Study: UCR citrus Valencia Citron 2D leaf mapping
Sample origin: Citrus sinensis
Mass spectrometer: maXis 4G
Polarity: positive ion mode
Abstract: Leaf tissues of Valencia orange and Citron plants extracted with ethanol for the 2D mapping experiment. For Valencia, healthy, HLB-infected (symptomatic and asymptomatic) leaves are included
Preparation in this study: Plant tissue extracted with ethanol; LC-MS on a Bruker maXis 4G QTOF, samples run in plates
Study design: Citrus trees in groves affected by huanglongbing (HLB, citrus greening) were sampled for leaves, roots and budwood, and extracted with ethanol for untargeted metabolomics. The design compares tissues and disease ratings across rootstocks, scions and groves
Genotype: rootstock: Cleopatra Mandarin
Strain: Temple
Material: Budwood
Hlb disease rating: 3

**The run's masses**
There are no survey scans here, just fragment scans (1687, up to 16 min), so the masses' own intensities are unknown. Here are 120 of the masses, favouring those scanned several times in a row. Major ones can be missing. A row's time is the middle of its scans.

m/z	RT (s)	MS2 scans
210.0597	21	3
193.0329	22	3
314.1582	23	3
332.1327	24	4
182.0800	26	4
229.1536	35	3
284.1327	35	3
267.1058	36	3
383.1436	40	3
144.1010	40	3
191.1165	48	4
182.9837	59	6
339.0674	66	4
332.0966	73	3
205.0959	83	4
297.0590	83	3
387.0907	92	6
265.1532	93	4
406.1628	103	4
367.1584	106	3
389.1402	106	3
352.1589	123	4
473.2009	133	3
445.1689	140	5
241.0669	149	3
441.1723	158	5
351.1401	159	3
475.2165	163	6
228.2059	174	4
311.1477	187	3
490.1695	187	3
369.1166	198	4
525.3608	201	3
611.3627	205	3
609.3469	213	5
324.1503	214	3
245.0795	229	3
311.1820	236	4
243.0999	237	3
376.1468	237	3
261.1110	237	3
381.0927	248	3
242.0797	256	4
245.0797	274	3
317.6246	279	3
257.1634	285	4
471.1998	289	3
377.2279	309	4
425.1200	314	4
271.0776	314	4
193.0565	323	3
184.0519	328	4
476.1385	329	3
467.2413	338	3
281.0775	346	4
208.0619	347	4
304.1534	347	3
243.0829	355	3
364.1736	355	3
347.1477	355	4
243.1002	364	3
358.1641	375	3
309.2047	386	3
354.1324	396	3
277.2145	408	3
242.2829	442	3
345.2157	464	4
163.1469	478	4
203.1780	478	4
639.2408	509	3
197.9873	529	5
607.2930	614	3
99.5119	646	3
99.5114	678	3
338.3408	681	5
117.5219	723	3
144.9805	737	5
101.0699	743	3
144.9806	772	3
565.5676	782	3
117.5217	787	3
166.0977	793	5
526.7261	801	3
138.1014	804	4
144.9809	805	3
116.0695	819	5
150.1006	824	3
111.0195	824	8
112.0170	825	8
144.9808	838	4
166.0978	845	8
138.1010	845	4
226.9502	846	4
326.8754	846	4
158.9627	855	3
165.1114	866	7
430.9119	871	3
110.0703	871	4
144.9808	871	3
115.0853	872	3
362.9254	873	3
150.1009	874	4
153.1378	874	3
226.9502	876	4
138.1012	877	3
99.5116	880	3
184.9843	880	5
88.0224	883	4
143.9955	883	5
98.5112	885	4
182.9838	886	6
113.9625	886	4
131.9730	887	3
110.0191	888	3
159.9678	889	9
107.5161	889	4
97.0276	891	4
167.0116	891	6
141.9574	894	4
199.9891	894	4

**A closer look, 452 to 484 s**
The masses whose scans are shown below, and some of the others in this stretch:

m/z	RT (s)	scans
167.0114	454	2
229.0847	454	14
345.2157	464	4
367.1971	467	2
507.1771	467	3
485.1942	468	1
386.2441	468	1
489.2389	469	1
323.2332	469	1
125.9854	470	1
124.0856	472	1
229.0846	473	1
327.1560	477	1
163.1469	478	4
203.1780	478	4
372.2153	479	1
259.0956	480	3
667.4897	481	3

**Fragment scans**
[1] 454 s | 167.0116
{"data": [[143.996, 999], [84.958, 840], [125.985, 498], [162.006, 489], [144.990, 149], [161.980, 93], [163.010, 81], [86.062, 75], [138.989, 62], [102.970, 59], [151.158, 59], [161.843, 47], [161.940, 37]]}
Reads as inorganic or metal-containing ion. Confidence 0.80.

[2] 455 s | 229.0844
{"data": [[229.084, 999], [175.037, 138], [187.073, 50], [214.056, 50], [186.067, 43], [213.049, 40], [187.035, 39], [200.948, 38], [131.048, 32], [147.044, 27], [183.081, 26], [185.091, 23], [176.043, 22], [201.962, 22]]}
Ion formula probably C14H13O3+.

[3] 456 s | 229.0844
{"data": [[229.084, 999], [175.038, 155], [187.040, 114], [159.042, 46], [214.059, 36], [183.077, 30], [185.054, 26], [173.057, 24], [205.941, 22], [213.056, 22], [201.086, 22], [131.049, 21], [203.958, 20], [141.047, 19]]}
Ion formula probably C14H13O3+.

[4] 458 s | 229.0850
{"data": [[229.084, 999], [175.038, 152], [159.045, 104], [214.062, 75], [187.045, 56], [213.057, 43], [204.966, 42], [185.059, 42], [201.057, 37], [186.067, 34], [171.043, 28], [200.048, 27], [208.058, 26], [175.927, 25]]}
C14H13O3+; most likely C14H12O3 as [M+H]+. No structure assigned.

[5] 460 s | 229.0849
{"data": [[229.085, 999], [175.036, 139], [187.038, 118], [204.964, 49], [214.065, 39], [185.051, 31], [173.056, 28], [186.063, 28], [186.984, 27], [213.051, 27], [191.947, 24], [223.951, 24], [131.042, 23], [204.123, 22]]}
Ion formula C14H13O3+; adduct and structure open. This scan alone may not settle the call.

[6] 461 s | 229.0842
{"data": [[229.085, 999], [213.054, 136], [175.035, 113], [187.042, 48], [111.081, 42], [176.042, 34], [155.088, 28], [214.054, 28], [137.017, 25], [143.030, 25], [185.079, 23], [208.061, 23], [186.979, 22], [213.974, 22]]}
Ion formula C14H13O3+; adduct and structure open. This scan alone may not settle the call.

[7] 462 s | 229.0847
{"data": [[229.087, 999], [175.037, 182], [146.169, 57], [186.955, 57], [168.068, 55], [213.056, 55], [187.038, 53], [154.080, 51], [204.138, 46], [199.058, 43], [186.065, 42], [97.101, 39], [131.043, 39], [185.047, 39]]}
Ion formula C14H13O3+; adduct and structure open. This scan alone may not settle the call.

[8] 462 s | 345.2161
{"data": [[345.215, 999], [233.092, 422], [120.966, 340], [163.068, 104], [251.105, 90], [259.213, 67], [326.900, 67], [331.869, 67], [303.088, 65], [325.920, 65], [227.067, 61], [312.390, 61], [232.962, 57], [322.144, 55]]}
Tentatively Bis(2-ethylhexyl) phosphate, CCCCC(CC)COP(=O)(O)OCC(CC)CCCC (C16H35O4P, [M+Na]+).

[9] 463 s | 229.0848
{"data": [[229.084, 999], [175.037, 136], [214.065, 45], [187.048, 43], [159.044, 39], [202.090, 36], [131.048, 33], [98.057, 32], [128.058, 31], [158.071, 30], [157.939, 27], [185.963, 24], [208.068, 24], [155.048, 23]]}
Ion formula probably C14H13O3+.

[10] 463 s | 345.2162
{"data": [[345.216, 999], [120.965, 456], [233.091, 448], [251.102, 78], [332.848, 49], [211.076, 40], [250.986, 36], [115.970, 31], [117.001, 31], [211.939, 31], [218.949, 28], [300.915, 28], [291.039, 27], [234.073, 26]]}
Ion formula C16H35NaO4P+; adduct and structure open.

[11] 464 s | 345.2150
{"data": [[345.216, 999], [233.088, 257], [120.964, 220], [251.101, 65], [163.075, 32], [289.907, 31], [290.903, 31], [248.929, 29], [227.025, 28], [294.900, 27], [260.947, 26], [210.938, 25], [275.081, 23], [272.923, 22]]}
Ion formula C16H35NaO4P+; adduct and structure open. This scan alone may not settle the call.

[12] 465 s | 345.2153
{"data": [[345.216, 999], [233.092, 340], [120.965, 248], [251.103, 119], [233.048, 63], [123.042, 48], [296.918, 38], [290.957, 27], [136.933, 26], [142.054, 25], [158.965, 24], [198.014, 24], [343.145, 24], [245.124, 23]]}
Tentatively Bis(2-ethylhexyl) phosphate, CCCCC(CC)COP(=O)(O)OCC(CC)CCCC (C16H35O4P, [M+Na]+).

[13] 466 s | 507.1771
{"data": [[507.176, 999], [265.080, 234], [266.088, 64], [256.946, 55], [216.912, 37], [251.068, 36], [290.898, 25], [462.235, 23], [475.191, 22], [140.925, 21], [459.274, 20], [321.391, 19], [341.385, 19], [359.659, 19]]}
Ion formula probably C30H28NaO6+. This scan alone may not settle the call.

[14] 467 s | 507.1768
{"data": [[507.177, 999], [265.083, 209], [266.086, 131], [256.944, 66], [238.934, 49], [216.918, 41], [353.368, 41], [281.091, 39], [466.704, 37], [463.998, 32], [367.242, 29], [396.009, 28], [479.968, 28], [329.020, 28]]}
Ion formula probably C30H28NaO6+. This scan alone may not settle the call.

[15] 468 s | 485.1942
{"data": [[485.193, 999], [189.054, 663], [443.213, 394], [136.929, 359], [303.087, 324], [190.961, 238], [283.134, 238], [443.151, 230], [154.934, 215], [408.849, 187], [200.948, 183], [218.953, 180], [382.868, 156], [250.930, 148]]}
Ion formula C30H29O6+; adduct and structure open. This scan alone may not settle the call. Much of the strong signal is not assigned to this ion.

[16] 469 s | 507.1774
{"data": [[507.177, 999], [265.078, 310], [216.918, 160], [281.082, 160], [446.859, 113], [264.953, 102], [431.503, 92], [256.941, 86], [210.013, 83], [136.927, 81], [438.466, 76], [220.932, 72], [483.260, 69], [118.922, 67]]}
Ion formula probably C30H28NaO6+. This scan alone may not settle the call.

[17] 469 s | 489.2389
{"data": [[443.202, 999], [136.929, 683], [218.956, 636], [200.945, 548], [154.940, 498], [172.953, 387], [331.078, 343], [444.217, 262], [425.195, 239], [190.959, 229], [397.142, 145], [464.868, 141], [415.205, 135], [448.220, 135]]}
Mass differences fit CH3NO to 444.217.

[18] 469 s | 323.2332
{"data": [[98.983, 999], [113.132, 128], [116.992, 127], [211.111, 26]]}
C16H36O4P+; most likely C16H35O4P as [M+H]+. No structure assigned. Confidence 0.92. Class: Organic phosphoric acids and derivatives. This scan alone may not settle the call.
Fragment ions:
- 113.132 C8H17+
- 98.983 H4O4P+
Structure candidates for C16H35O4P [M+H]+, most likely first:
- Bis(2-ethylhexyl) phosphate, CCCCC(CC)COP(=O)(O)OCC(CC)CCCC (27%)
- something else (73%)

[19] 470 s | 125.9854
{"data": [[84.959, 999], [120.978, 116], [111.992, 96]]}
Reads as calcium adduct ion (CaC3H4NO2+). This scan alone may not settle the call. Confidence 0.87.

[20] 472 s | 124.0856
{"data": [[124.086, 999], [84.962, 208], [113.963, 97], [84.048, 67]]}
Reads as inorganic or metal-containing ion. This scan alone may not settle the call. Confidence 0.75.

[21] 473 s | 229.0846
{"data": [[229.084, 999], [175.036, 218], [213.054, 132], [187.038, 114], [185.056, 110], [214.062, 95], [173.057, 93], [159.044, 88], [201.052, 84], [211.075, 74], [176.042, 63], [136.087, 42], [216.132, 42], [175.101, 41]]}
Ion formula C14H13O3+; adduct and structure open. This scan alone may not settle the call.

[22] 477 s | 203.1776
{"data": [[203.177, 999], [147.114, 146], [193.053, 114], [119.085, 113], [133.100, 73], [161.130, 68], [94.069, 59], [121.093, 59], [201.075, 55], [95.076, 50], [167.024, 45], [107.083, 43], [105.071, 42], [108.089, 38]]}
Ion formula C15H23+; adduct and structure open. This scan alone may not settle the call.

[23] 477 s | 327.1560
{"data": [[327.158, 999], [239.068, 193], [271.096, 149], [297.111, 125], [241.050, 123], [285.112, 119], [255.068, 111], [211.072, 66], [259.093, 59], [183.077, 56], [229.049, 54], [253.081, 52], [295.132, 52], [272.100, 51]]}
Ion formula probably C20H23O4+. This scan alone may not settle the call.

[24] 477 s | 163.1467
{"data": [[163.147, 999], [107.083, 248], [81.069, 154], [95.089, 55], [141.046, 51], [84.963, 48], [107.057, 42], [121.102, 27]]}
Ion formula C12H19+; adduct and structure open. This scan alone may not settle the call.

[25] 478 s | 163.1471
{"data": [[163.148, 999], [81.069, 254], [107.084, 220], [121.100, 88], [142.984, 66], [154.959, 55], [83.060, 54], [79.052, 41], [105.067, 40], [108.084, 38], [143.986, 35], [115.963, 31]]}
Ion formula C12H19+; adduct and structure open. This scan alone may not settle the call.

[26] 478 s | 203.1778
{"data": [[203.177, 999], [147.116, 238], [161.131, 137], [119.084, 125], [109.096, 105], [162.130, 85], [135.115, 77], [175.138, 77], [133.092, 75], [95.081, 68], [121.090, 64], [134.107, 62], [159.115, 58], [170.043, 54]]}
Mass differences fit C3H6 to 161.131, C4H8 to 147.116, C5H8 to 135.115. Ranked ion formulas (unconfirmed): C15H23+, score 0.10.

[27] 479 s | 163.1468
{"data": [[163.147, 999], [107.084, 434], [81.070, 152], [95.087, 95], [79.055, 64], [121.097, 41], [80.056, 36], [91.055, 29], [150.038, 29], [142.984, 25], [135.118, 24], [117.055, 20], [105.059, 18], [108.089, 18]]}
Ion formula probably C12H19+. This scan alone may not settle the call.

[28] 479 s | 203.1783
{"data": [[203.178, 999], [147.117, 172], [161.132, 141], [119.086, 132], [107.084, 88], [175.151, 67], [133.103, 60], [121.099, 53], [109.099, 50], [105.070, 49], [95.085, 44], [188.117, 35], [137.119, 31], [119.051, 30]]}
C15H23+; most likely C15H24O as [M+H-H2O]+. No structure assigned. This scan alone may not settle the call. Confidence 0.78.
Fragment ions:
- 203.178 C15H23+ (precursor)
- 161.132 C12H17+
- 147.117 C11H15+
- 119.086 C9H11+
- 107.084 C8H11+
- 105.070 C8H9+
- 95.085 C7H11+
Structure candidates for C15H24O [M+H-H2O]+, most likely first:
- CC1=C2C=C(C(C)C)CCC2(C)C(O)CC1 (15%)
- CC(C)C1=CC2=C(CCC2(C)O)C(C)CC1 (10%)
- something else (75%)

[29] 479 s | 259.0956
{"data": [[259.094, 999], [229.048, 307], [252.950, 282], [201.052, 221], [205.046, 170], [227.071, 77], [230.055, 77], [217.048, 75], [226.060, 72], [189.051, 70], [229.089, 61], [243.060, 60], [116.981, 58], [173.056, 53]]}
C15H15O4+; most likely C15H14O4 as [M+H]+. No structure assigned.

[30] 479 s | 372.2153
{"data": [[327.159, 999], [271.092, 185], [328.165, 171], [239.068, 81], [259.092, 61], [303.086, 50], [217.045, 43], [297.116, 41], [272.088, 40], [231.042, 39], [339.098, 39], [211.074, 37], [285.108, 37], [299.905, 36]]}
Ion formula probably C22H30NO4+. Confidence 0.75.
Fragment ions:
- 327.159 C20H23O4+

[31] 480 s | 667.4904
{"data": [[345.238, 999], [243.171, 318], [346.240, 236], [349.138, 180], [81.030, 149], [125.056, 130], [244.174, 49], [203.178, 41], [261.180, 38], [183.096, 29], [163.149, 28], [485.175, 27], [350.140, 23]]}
Ion formula probably C40H68NaO6+. Confidence 0.57.
Fragment ions:
- 345.238 C20H34NaO3+
- 243.171 C15H24NaO+
- 125.056 C5H10NaO2+
- 81.030 C3H6NaO+

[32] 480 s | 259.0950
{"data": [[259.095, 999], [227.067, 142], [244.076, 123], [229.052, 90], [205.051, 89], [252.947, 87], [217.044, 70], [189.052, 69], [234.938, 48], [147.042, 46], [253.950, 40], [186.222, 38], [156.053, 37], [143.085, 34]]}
Ion formula C15H15O4+; adduct and structure open. This scan alone may not settle the call.

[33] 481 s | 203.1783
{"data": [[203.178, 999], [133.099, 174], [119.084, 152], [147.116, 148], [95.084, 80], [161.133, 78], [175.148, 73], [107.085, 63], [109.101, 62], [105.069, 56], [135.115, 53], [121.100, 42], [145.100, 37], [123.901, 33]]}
Ion formula C15H23+; adduct and structure open. Confidence 1.00.
Fragment ions:
- 203.178 C15H23+ (precursor)
- 175.148 C13H19+
- 161.133 C12H17+
- 147.116 C11H15+
- 145.100 C11H13+
- 121.100 C9H13+
- 119.084 C9H11+
- 109.101 C8H13+
- 107.085 C8H11+
- 105.069 C8H9+
- 95.084 C7H11+

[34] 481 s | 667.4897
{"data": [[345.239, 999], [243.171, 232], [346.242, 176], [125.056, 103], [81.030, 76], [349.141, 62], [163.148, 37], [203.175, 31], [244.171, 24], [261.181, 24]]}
Ion formula probably C40H68NaO6+. Confidence 0.57.
Fragment ions:
- 345.239 C20H34NaO3+
- 243.171 C15H24NaO+
- 125.056 C5H10NaO2+
- 81.030 C3H6NaO+

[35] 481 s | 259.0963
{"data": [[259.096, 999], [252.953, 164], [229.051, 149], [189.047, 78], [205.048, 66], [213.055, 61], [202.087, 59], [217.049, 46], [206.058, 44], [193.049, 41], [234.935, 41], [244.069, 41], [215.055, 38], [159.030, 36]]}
Ion formula probably C15H15O4+.

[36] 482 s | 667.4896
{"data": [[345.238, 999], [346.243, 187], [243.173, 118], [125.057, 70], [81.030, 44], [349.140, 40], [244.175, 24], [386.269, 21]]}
Ion formula probably C40H68NaO6+. Confidence 0.57.
Fragment ions:
- 345.238 C20H34NaO3+
- 125.057 C5H10NaO2+
- 81.030 C3H6NaO+

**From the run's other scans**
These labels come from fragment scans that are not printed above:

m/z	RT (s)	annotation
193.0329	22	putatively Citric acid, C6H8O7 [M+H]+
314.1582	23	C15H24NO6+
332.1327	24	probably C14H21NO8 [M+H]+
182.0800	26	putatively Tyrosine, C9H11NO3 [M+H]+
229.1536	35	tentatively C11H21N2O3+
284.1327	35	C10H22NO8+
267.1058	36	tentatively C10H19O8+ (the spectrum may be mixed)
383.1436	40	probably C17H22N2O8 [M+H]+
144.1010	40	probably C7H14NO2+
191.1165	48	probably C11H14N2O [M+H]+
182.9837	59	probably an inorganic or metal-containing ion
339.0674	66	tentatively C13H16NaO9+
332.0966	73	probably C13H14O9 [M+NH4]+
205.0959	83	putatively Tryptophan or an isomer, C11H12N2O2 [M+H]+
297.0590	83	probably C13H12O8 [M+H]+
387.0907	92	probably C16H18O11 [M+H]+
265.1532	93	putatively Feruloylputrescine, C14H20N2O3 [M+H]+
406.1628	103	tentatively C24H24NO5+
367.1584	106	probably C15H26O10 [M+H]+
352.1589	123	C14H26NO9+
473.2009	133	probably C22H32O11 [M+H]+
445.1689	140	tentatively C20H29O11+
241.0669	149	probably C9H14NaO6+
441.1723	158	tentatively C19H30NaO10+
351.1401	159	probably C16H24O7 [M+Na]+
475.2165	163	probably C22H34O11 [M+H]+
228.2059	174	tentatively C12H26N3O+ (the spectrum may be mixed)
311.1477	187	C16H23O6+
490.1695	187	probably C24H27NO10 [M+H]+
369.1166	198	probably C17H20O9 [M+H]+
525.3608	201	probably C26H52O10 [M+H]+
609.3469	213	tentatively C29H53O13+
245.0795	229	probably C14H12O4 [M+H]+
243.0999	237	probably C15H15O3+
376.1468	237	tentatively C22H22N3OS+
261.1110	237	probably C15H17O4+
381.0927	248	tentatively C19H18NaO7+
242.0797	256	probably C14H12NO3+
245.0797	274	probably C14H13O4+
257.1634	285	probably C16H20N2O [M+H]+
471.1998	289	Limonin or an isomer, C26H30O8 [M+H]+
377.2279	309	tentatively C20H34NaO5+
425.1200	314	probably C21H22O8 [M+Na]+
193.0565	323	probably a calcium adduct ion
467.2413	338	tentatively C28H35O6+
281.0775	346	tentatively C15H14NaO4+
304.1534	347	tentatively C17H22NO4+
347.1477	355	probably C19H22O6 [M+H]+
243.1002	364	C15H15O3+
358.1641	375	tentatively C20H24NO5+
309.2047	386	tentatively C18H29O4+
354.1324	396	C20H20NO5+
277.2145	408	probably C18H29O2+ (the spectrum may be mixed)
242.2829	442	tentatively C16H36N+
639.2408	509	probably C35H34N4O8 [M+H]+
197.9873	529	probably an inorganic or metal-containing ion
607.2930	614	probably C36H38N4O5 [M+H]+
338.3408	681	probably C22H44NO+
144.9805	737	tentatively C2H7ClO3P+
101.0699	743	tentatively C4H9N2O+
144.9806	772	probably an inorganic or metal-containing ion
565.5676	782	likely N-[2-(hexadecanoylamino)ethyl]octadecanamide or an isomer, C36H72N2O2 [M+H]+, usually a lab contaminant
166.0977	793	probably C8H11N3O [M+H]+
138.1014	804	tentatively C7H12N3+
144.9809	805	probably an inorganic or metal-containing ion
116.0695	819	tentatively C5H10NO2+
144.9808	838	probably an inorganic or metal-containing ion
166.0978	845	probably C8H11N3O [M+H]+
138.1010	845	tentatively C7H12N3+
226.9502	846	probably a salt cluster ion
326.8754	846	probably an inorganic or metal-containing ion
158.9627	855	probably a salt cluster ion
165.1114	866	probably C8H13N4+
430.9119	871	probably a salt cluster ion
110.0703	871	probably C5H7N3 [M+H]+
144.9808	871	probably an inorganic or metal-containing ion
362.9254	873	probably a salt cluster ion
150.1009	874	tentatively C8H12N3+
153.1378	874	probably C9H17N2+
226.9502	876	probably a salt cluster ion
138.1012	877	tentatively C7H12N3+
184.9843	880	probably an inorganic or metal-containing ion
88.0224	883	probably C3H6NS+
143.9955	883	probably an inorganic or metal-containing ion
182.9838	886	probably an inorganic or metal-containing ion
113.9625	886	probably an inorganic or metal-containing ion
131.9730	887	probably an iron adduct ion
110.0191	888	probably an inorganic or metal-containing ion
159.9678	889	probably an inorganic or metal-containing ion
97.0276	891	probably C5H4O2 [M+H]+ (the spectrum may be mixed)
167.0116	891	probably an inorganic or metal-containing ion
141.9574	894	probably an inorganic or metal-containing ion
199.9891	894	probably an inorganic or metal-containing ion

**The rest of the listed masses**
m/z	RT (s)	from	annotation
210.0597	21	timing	probably [M+NH4]+ of the molecule that gives 193.0329 (putatively Citric acid)
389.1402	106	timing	probably [M+Na]+ of the molecule that gives 367.1584 (C15H26O10)
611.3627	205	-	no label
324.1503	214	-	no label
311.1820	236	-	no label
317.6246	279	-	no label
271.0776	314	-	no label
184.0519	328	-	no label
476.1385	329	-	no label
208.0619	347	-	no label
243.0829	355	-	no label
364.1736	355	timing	probably [M+NH4]+ of the molecule that gives 347.1477 (C19H22O6)
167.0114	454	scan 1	probably an inorganic or metal-containing ion
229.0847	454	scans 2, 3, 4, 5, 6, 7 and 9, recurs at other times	probably C14H12O3 [M+H]+ (perhaps background, or a peak's tail)
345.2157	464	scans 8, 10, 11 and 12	tentatively Bis(2-ethylhexyl) phosphate, C16H35O4P [M+Na]+, usually a lab contaminant
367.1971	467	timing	probably [M+2Na-H]+ of the molecule that gives 345.2157 (tentatively Bis(2-ethylhexyl) phosphate), usually a lab contaminant
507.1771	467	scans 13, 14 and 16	tentatively C30H28NaO6+
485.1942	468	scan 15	probably C30H29O6+ (the spectrum may be mixed)
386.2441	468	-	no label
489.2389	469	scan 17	no label
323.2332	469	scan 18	probably C16H35O4P [M+H]+
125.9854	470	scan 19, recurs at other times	probably a calcium adduct ion (perhaps background, or a peak's tail)
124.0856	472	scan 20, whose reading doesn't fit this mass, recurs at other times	no label (perhaps background, or a peak's tail)
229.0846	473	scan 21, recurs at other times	probably C14H13O3+ (perhaps background, or a peak's tail)
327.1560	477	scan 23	tentatively C20H23O4+
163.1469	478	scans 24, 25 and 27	probably C12H19+
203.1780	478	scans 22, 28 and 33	probably C15H24O [M+H-H2O]+
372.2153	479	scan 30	tentatively C22H30NO4+
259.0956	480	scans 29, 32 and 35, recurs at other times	probably C15H14O4 [M+H]+ (perhaps background, or a peak's tail)
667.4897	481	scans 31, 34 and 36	tentatively C40H68NaO6+
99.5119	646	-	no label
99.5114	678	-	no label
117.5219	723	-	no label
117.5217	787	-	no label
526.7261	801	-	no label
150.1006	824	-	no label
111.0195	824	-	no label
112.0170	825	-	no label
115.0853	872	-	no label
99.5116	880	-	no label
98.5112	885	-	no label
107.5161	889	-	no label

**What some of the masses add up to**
- At 22 s, 2 masses probably come from one molecule, putatively Citric acid (C6H8O7): 193.0329 [M+H]+ and 210.0597 [M+NH4]+.
- At 106 s, 2 masses probably come from one molecule, C15H26O10: 367.1584 [M+H]+ and 389.1402 [M+Na]+.
- At 355 s, 2 masses probably come from one molecule, C19H22O6: 347.1477 [M+H]+ and 364.1736 [M+NH4]+.
- At 464 s, 2 masses probably come from one molecule, tentatively Bis(2-ethylhexyl) phosphate (C16H35O4P), usually a lab contaminant: 345.2157 [M+Na]+ and 367.1971 [M+2Na-H]+.